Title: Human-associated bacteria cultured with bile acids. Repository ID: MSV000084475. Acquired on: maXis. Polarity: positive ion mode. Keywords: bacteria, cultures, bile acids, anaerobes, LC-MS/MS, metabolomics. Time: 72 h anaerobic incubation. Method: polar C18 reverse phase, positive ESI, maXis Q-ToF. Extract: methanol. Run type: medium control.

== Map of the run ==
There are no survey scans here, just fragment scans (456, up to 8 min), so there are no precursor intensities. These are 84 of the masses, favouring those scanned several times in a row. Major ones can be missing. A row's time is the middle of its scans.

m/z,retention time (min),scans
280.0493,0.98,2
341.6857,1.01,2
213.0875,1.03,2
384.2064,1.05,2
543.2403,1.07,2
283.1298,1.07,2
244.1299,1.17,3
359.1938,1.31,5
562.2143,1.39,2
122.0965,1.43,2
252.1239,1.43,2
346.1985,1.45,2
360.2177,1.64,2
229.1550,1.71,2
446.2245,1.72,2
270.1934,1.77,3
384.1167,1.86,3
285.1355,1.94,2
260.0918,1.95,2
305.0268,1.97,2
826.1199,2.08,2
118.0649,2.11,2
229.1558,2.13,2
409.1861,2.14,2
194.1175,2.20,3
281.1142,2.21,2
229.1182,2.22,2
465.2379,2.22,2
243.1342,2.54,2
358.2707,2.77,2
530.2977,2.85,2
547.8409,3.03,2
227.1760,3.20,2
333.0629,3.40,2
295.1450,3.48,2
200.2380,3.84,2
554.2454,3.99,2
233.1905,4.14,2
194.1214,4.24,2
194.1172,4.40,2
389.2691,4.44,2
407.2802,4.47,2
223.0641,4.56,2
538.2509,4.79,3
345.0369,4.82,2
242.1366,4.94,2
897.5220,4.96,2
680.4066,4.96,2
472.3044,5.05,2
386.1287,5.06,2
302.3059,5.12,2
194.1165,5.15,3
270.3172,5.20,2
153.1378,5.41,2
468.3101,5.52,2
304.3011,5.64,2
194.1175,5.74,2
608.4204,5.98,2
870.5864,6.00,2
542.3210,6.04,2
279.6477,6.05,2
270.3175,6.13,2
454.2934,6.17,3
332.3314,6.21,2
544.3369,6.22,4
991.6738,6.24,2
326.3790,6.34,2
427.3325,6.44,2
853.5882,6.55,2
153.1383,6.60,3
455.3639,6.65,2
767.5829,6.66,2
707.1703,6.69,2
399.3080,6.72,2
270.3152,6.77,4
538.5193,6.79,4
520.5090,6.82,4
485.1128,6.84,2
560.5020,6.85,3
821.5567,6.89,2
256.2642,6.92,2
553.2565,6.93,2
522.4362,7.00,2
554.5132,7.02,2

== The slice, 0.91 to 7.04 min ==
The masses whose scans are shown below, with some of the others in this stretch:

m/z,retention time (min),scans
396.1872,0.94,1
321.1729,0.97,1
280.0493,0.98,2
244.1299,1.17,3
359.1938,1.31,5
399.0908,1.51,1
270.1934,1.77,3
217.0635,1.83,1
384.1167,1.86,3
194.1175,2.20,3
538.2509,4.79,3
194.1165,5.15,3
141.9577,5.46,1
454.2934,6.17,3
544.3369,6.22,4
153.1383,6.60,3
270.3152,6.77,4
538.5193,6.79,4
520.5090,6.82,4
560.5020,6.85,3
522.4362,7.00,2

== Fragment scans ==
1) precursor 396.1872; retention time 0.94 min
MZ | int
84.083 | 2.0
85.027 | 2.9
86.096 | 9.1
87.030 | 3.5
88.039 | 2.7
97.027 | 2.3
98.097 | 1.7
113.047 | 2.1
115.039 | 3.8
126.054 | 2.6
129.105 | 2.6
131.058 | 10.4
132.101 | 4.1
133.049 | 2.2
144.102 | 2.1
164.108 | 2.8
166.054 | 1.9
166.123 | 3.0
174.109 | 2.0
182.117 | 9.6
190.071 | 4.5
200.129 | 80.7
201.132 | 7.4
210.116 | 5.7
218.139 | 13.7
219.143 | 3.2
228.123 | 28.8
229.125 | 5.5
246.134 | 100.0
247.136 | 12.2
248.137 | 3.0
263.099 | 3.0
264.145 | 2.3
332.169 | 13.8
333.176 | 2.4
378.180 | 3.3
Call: Likely formula C16H29NO10 ([M+H]+, ion C16H30NO10+).
Assigned peaks: 86.096 C5H12N+; 132.101 C6H14NO2+; 182.117 C10H16NO2+; 190.071 C7H12NO5+; 200.129 C10H18NO3+ loss of C6H12O7; 218.139 C10H20NO4+ loss of C6H10O6; 228.123 C11H18NO4+ loss of C5H12O6; 246.134 C11H20NO5+ loss of C5H10O5; 332.169 C15H26NO7+ loss of CH2O2 + H2O

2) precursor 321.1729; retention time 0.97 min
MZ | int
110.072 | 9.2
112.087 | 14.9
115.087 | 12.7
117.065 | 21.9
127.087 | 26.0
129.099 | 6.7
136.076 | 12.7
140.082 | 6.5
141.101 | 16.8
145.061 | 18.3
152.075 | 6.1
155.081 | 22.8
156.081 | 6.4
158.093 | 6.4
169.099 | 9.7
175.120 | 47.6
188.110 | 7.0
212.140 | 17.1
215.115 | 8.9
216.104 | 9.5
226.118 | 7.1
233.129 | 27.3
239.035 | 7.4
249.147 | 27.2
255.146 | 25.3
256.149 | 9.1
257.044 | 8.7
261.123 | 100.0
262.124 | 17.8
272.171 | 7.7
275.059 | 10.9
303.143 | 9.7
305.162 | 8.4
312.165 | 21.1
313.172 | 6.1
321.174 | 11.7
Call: By mass alone: 136.076 C8H10NO+, 127.087 C6H11N2O+, 117.065 C4H9N2O2+, 115.087 C5H11N2O+. No formula scored well. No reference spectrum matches.

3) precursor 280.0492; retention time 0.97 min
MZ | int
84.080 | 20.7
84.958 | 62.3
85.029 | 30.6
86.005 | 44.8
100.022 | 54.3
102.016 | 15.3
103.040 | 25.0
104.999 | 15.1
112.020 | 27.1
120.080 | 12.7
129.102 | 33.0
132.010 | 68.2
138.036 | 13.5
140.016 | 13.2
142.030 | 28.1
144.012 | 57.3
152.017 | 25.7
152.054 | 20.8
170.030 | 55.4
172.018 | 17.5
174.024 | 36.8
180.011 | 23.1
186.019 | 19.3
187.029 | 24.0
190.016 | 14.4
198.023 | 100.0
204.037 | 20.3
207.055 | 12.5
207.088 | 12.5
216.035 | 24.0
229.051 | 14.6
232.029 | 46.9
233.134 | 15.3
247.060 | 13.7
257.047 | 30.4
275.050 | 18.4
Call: Tentative composition C9H14NO7S+.
Assigned peaks: 84.080 C5H10N+ loss of C4H4O7S; 85.029 C4H5O2+ loss of C5H9NO5S; 86.005 C3H4NS+ loss of C6H10O7; 100.022 C4H6NS+ loss of C5H8O7; 103.040 C4H7O3+ loss of C5H7NO4S; 120.080 C8H10N+ loss of CH4O7S; 140.016 C6H6NOS+ loss of C3H8O6; 144.012 C5H6NO2S+ loss of C4H8O5; 152.017 C7H6NOS+; 170.030 C3H8NO7+ loss of C6H6S; 172.018 C7H8O3S+•; 180.011 C8H6NO2S+; 187.029 C7H9NO3S+•; 190.016 C6H8NO4S+ loss of C3H6O3; 198.023 C8H8NO3S+
Ranked candidates for C9H13NO7S [M+H]+: O=C(O)C1CSC2C(O)C(O)C(O)C(O)C(=O)N12 (0.15); O=C(O)C1CSC(C2OC(O)C(O)C(O)C2O)=N1 (in silico) (0.07); O=C(O)C1CSC(C(O)C2OC(=O)C(O)C2O)N1 (0.05); something else (0.73)

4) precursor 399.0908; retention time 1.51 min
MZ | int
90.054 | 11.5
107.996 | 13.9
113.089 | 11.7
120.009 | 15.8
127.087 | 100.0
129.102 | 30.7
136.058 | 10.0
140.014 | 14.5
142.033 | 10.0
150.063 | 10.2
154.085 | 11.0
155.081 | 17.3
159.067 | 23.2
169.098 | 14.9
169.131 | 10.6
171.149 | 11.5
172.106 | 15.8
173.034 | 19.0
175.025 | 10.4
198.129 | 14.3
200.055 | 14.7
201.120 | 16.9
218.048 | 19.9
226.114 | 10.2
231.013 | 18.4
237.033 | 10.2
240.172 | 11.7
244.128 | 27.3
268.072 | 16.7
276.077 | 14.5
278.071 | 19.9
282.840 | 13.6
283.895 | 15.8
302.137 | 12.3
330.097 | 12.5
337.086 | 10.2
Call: By mass alone: 127.087 C6H11N2O+. No formula scored well. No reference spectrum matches.

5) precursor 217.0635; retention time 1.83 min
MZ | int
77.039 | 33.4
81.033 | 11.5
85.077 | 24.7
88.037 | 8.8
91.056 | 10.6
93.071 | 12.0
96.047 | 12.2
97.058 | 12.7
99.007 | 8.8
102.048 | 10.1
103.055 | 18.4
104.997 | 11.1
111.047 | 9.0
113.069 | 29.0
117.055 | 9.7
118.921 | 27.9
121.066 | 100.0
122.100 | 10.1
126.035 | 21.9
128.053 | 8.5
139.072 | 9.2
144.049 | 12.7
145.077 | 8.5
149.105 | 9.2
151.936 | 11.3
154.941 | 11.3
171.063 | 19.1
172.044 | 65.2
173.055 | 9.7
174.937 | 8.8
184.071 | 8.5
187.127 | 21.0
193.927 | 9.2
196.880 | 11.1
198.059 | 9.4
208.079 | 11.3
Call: Tentative composition C8H13N2O3S+. A better scan would help confirm this.

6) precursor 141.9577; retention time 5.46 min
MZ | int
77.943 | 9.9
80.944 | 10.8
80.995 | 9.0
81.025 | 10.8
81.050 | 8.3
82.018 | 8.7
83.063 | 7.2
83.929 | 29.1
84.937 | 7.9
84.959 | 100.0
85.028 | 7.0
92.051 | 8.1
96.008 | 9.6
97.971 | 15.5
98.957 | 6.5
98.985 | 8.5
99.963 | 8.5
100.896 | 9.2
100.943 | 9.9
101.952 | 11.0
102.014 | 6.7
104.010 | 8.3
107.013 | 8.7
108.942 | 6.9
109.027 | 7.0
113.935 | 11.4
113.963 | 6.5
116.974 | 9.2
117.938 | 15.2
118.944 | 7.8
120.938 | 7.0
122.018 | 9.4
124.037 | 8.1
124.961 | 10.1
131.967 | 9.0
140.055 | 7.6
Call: Likely inorganic or metal-containing ion.

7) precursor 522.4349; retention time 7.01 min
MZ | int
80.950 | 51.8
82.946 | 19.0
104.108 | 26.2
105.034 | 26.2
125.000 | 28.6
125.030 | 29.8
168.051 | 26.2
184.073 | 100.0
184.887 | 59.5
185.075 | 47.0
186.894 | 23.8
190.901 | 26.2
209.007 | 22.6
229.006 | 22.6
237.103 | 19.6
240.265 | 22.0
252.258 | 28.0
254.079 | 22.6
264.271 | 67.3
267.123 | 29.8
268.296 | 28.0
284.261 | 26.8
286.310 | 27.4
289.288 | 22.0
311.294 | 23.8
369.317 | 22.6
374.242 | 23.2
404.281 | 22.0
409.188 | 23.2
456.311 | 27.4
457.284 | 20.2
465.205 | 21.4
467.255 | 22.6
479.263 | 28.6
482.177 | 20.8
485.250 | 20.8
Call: By mass alone: 104.108 C5H14NO+. No formula scored well. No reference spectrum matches.

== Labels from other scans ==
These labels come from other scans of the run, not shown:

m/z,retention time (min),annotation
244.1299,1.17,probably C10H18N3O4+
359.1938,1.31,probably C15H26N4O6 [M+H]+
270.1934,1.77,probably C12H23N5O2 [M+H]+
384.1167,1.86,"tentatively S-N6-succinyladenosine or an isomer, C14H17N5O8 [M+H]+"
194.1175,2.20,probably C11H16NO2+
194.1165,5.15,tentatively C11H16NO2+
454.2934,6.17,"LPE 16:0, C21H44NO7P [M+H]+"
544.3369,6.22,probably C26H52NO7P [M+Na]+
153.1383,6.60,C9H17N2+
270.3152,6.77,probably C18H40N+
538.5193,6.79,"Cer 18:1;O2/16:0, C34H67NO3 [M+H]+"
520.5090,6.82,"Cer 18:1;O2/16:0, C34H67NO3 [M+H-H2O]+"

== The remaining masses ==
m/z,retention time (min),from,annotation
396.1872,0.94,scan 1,probably C16H29NO10 [M+H]+
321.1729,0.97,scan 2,no label
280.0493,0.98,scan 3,tentatively C9H14NO7S+
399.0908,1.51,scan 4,no label
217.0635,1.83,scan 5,tentatively C8H13N2O3S+
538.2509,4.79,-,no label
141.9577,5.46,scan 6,probably an inorganic or metal-containing ion
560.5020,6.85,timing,probably [M+Na]+ of the molecule that gives 538.5193 (Cer 18:1;O2/16:0)
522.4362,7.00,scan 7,no label

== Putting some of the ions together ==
- At 6.79 min, 2 masses probably come from one molecule, Cer 18:1;O2/16:0 (C34H67NO3): 538.5193 [M+H]+ and 560.5020 [M+Na]+.